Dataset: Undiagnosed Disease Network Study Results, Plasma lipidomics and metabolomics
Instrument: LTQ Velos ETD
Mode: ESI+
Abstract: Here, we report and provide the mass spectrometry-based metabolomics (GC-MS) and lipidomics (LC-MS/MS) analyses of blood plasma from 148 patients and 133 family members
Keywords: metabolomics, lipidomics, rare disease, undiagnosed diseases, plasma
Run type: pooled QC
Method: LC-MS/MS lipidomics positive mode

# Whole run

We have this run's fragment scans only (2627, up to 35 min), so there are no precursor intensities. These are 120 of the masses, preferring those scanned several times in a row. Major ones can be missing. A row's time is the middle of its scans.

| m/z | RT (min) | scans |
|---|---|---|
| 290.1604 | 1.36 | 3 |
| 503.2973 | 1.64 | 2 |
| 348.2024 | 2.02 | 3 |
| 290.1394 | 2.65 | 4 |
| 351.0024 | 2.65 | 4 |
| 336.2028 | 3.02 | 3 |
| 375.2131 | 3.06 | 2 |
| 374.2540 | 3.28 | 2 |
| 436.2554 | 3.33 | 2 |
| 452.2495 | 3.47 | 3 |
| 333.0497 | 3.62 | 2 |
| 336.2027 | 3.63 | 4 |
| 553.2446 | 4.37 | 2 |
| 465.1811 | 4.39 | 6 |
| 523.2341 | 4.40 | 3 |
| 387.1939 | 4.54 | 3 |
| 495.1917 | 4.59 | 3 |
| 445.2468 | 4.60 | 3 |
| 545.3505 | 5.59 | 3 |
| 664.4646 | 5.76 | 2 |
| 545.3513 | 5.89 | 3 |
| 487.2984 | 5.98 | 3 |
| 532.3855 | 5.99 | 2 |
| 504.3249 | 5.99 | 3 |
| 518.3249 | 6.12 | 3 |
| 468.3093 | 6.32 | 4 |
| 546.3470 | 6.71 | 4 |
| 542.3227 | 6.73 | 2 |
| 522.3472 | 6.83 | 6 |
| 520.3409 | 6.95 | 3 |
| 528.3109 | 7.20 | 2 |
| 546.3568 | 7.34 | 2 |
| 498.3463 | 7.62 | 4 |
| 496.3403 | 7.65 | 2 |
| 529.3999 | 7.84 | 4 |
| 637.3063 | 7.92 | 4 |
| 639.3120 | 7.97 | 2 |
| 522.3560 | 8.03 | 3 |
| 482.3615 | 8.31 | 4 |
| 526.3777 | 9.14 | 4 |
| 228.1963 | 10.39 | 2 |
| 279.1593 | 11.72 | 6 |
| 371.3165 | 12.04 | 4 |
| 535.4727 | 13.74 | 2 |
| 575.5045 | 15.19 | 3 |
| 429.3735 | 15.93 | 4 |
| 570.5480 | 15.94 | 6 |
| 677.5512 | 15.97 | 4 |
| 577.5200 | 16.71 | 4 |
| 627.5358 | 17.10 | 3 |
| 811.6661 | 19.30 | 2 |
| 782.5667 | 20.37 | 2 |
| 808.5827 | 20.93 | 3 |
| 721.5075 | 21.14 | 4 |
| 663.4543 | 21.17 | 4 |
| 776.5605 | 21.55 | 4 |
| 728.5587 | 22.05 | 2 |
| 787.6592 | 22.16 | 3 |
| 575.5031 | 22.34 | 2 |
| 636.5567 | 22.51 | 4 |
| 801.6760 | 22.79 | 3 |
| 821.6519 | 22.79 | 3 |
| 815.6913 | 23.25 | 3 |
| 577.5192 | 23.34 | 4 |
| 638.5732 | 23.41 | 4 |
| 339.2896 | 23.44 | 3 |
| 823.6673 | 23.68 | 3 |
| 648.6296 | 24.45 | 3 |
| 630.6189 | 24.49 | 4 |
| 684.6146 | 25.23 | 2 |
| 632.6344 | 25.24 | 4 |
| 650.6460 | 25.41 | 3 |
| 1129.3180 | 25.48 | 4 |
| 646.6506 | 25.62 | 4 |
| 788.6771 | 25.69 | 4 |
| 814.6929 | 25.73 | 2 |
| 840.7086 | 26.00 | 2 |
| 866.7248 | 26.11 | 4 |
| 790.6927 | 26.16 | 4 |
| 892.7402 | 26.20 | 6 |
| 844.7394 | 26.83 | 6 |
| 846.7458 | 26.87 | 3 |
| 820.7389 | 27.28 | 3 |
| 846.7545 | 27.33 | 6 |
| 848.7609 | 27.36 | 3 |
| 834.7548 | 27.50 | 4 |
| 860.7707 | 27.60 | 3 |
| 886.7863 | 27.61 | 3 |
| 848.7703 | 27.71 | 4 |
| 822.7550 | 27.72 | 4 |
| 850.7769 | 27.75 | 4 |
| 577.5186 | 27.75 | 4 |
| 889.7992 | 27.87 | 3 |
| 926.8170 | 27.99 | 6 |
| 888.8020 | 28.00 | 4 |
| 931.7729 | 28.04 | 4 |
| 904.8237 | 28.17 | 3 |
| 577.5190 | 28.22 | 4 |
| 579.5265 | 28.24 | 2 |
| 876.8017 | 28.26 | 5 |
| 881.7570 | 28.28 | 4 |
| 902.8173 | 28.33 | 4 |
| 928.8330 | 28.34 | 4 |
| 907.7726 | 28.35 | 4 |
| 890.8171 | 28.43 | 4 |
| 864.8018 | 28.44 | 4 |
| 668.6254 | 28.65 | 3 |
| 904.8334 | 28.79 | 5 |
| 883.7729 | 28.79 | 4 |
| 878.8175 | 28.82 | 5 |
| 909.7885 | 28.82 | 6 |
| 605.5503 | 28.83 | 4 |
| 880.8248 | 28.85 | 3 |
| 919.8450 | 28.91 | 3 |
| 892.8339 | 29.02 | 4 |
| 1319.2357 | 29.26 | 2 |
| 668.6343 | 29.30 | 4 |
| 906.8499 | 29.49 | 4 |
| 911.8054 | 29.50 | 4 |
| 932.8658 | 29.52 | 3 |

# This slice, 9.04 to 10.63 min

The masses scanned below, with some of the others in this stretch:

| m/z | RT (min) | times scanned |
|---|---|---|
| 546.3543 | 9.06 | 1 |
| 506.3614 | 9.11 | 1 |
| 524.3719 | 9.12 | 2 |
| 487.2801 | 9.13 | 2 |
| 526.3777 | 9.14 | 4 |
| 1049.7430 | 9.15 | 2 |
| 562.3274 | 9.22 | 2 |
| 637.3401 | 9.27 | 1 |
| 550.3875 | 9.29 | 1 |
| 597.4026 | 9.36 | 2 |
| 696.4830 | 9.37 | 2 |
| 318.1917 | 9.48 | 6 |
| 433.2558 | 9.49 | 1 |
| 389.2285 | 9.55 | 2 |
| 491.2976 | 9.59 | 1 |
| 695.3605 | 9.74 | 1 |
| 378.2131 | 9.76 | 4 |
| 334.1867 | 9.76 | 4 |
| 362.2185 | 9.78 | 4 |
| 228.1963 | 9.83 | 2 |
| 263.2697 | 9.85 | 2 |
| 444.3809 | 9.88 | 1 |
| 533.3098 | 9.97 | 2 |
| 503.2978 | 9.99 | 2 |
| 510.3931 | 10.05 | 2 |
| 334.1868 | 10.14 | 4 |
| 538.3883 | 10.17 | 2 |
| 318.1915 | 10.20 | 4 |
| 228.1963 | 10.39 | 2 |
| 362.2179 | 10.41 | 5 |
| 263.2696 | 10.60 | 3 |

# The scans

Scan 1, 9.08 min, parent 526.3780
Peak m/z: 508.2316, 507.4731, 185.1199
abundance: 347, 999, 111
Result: Ion formula C26H55NO7P+; adduct and structure open. What was isolated is the M+2 isotope of that ion.

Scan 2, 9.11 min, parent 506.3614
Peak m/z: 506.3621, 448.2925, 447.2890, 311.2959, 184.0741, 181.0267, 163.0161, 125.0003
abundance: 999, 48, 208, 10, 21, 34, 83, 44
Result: LPC O-18:2, C26H52NO6P, [M+H]+ (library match).
Peak formulas, by exact mass:
  506.3621 = C26H53NO6P+ (precursor)
  447.2890 = C23H44O6P+ loss of C3H9N
  184.0741 = C5H15NO4P+
  181.0267 = C5H10O5P+
  163.0161 = C5H8O4P+
  125.0003 = C2H6O4P+

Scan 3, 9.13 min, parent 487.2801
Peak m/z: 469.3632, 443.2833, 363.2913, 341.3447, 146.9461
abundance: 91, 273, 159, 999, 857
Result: Tentative composition C23H45NaO7P+. This scan alone may not settle the call.

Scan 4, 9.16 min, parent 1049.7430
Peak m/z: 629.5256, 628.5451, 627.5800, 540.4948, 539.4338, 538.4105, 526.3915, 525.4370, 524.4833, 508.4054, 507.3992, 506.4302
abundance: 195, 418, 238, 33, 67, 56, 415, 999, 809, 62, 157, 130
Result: Tentative composition C52H109N2O14P2+. What was isolated is the M+2 isotope of that ion.

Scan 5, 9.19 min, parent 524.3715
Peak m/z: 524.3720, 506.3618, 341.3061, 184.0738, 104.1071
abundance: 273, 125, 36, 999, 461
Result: [M+H]+ of LPC 18:0, C26H54NO7P (rule-based lipid annotation). Branching and the place of the chain on the backbone are not determined.
Peak formulas, by exact mass:
  524.3720 = C26H55NO7P+ (precursor)
  506.3618 = C26H53NO6P+ loss of H2O
  184.0738 = C5H15NO4P+
  104.1071 = C5H14NO+

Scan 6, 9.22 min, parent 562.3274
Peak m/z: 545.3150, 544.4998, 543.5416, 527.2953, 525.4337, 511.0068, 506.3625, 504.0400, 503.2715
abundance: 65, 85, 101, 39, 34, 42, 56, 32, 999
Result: Ion formula C26H54KNO7P+; adduct and structure open. This scan alone may not settle the call. Much of the strong signal is not assigned to this ion.

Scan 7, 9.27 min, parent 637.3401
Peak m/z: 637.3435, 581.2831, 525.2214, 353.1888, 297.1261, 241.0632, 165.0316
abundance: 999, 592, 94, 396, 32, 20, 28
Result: Formula: undetermined. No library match.

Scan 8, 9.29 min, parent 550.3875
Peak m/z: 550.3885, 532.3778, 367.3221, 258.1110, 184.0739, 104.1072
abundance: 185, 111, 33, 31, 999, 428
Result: [M+H]+ of LPC 20:1, C28H56NO7P (rule-based lipid annotation).
Peak formulas, by exact mass:
  550.3885 = C28H57NO7P+ (precursor)
  532.3778 = C28H55NO6P+ loss of H2O
  184.0739 = C5H15NO4P+
  104.1072 = C5H14NO+

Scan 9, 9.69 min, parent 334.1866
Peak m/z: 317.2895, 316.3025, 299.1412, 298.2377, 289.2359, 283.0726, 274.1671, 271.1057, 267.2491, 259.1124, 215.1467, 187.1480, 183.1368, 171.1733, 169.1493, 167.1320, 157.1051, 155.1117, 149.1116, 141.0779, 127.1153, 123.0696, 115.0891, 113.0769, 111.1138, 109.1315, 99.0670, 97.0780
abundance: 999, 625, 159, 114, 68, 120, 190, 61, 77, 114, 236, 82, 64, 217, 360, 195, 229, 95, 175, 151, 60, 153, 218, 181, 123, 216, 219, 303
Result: Ion formula C15H28NO7+; adduct and structure open. This scan alone may not settle the call. Much of the strong signal is not assigned to this ion.

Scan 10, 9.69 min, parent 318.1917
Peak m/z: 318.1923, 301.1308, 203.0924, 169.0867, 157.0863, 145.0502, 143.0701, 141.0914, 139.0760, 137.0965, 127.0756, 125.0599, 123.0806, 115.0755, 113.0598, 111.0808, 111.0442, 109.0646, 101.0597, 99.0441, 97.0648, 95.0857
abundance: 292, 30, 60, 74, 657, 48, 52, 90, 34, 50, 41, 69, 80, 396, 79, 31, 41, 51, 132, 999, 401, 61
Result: Ion C15H28NO6+, likely [M+NH4]+ of C15H24O6; structure open.
Peak formulas, by exact mass:
  318.1923 = C15H28NO6+ (precursor)
  203.0924 = C9H15O5+
  169.0867 = C9H13O3+
  157.0863 = C8H13O3+
  145.0502 = C6H9O4+
  143.0701 = C7H11O3+
  141.0914 = C8H13O2+
  137.0965 = C9H13O+
  127.0756 = C7H11O2+
  125.0599 = C7H9O2+
  123.0806 = C8H11O+
  115.0755 = C6H11O2+
  113.0598 = C6H9O2+
  111.0442 = C6H7O2+
  109.0646 = C7H9O+
  101.0597 = C5H9O2+
  99.0441 = C5H7O2+
  97.0648 = C6H9O+
  95.0857 = C7H11+

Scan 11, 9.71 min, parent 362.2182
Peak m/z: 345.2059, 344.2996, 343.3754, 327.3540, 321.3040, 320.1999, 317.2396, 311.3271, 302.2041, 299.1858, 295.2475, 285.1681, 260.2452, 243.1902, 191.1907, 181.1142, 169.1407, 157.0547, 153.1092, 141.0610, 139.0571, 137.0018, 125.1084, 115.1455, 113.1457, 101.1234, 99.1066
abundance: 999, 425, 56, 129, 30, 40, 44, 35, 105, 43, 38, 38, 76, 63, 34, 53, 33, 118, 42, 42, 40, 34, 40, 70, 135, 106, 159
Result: Ion formula C17H32NO7+; adduct and structure open. This scan alone may not settle the call. Much of the strong signal is not assigned to this ion.

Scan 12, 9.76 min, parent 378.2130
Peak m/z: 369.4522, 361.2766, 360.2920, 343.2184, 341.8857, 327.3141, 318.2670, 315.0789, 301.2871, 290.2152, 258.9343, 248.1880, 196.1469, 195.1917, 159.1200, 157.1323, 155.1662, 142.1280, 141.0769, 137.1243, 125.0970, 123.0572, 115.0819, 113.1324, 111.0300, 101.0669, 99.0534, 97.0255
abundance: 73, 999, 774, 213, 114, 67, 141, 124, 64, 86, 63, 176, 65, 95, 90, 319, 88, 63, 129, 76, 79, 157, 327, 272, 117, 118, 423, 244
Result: Small ions: 141.0769 C5H9N4O+, 125.0970 C8H13O+, 113.1324 C8H17+. Formula: undetermined. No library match.

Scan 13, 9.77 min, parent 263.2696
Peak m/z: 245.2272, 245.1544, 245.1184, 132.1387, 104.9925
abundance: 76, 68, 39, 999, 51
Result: Tentative composition C14H35N2O2+.
Peak formulas, by exact mass:
  132.1387 = C7H18NO+

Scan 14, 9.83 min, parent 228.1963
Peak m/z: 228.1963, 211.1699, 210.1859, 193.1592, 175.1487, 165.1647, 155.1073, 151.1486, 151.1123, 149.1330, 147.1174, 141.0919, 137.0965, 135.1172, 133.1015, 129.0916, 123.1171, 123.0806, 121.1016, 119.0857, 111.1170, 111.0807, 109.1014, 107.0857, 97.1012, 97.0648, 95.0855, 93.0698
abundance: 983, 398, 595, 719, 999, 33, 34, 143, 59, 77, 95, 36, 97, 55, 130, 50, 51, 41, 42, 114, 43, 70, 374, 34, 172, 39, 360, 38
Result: Ion formula C13H26NO2+; adduct and structure open.
Peak formulas, by exact mass:
  228.1963 = C13H26NO2+ (precursor)
  211.1699 = C13H23O2+ loss of NH3
  210.1859 = C13H24NO+ loss of H2O
  193.1592 = C13H21O+ loss of H2O + NH3
  175.1487 = C13H19+ loss of 2 H2O + NH3
  151.1486 = C11H19+ loss of C2H7NO2
  151.1123 = C10H15O+
  149.1330 = C11H17+
  147.1174 = C11H15+
  135.1172 = C10H15+
  133.1015 = C10H13+
  129.0916 = C7H13O2+ loss of C6H13N
  123.1171 = C9H15+
  123.0806 = C8H11O+
  121.1016 = C9H13+
  119.0857 = C9H11+
  111.1170 = C8H15+
  111.0807 = C7H11O+
  109.1014 = C8H13+
  97.1012 = C7H13+
  95.0855 = C7H11+

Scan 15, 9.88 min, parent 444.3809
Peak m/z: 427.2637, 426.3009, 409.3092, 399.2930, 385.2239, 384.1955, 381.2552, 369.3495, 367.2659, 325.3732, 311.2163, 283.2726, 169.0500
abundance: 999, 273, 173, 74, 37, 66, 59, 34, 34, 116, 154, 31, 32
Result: Likely siloxane background ion. This scan alone may not settle the call.

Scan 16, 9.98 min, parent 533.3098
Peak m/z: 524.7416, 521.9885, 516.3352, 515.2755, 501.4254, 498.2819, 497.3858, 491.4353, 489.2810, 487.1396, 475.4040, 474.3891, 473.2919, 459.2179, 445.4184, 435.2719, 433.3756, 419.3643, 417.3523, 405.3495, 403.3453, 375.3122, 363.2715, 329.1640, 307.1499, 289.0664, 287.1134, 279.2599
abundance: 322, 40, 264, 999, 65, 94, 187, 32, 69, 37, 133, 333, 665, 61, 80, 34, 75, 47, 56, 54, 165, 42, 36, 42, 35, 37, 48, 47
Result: Tentative composition C28H46NaO8+. Much of the strong signal is not assigned to this ion.

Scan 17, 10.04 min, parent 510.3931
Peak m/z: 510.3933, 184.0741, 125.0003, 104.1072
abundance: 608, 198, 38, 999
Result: Likely the lipid LPC O-18:0 (C26H56NO6P, [M+H]+).
Peak formulas, by exact mass:
  510.3933 = C26H57NO6P+ (precursor)
  184.0741 = C5H15NO4P+
  104.1072 = C5H14NO+

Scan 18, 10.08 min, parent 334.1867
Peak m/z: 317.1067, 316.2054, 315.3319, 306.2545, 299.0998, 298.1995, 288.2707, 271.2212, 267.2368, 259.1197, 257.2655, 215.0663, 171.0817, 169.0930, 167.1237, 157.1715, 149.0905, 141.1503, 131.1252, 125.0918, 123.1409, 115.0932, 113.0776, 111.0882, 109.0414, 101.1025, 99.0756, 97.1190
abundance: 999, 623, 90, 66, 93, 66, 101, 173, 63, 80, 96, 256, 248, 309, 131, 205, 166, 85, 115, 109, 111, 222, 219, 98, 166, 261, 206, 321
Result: Ion formula C15H28NO7+; adduct and structure open. This scan alone may not settle the call. Much of the strong signal is not assigned to this ion.

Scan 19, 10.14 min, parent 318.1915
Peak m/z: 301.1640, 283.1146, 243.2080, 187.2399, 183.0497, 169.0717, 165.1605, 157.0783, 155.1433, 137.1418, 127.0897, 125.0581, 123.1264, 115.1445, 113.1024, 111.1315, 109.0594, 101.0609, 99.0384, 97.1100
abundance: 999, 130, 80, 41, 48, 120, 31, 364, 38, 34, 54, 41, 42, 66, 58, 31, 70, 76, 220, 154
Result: Tentative composition C15H28NO6+. This scan alone may not settle the call.
Peak formulas, by exact mass:
  301.1640 = C15H25O6+ loss of NH3
  169.0717 = C5H13O6+
  101.0609 = C5H9O2+

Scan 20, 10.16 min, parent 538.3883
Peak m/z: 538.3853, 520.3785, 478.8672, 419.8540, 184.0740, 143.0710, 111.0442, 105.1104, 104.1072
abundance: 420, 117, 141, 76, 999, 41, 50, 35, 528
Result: LPC 19:0, C27H56NO7P, [M+H]+; lysophosphatidylcholine by its class-specific fragments.
Peak formulas, by exact mass:
  538.3853 = C27H57NO7P+ (precursor)
  520.3785 = C27H55NO6P+ loss of H2O
  184.0740 = C5H15NO4P+
  143.0710 = C7H11O3+
  111.0442 = C6H7O2+
  104.1072 = C5H14NO+

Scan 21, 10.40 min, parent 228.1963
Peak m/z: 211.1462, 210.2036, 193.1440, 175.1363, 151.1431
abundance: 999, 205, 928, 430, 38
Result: Ion formula C13H26NO2+; adduct and structure open. This scan alone may not settle the call. Much of the strong signal is not assigned to this ion.

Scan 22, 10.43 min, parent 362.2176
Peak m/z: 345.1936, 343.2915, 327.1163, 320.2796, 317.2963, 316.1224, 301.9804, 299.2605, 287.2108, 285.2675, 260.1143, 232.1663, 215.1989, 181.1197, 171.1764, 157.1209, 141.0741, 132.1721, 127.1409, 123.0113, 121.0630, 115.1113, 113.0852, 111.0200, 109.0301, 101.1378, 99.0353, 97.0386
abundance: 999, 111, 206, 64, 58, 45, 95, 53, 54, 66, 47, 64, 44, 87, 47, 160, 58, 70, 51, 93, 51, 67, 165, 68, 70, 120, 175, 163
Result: Ion formula C17H32NO7+; adduct and structure open. This scan alone may not settle the call.

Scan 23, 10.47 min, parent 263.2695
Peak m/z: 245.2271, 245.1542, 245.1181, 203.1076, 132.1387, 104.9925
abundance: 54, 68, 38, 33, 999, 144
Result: Tentative composition C14H35N2O2+.
Peak formulas, by exact mass:
  132.1387 = C7H18NO+

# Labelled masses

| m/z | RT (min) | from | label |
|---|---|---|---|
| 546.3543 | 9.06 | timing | probably [M+Na]+ of the molecule that gives 524.3719 (LPC 18:0) |
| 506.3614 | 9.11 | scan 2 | putatively LPC O-18:2, C26H52NO6P [M+H]+ |
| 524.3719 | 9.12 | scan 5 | LPC 18:0, C26H54NO7P [M+H]+ |
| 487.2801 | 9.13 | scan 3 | tentatively C23H45NaO7P+ |
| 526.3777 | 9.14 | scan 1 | perhaps an isotope peak of C26H55NO7P+ |
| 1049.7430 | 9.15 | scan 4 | perhaps an isotope peak of C52H109N2O14P2+ |
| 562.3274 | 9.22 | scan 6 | probably C26H54KNO7P+ (the spectrum may be mixed) |
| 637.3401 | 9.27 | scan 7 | no label |
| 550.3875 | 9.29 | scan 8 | LPC 20:1, C28H56NO7P [M+H]+ |
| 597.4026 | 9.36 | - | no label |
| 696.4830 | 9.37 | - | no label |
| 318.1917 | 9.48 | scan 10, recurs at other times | probably C15H24O6 [M+NH4]+ (perhaps background, or a peak's tail) |
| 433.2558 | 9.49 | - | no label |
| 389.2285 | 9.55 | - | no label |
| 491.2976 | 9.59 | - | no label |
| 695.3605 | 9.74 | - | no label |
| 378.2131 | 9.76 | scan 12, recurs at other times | no label (perhaps background, or a peak's tail) |
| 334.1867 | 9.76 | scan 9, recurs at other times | probably C15H28NO7+ (the spectrum may be mixed) (perhaps background, or a peak's tail) |
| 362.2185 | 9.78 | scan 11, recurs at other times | probably C17H32NO7+ (the spectrum may be mixed) (perhaps background, or a peak's tail) |
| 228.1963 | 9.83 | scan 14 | C13H26NO2+ |
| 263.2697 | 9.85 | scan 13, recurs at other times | tentatively C14H35N2O2+ (perhaps background, or a peak's tail) |
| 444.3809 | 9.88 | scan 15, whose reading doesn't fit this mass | no label |
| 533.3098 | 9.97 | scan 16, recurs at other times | tentatively C28H46NaO8+ (the spectrum may be mixed) (perhaps background, or a peak's tail) |
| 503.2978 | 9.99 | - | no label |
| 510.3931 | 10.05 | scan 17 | likely LPC O-18:0, C26H56NO6P [M+H]+ |
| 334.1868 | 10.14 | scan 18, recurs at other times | probably C15H28NO7+ (the spectrum may be mixed) (perhaps background, or a peak's tail) |
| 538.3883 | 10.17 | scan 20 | LPC 19:0, C27H56NO7P [M+H]+ |
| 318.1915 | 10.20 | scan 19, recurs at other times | tentatively C15H28NO6+ (perhaps background, or a peak's tail) |
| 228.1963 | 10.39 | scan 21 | probably C13H26NO2+ (the spectrum may be mixed) |
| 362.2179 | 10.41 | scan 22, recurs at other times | probably C17H32NO7+ (perhaps background, or a peak's tail) |
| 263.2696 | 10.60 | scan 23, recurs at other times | tentatively C14H35N2O2+ (perhaps background, or a peak's tail) |

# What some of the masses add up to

- At 9.12 min, 2 masses probably come from one molecule, LPC 18:0 (C26H54NO7P): 524.3719 [M+H]+ and 546.3543 [M+Na]+.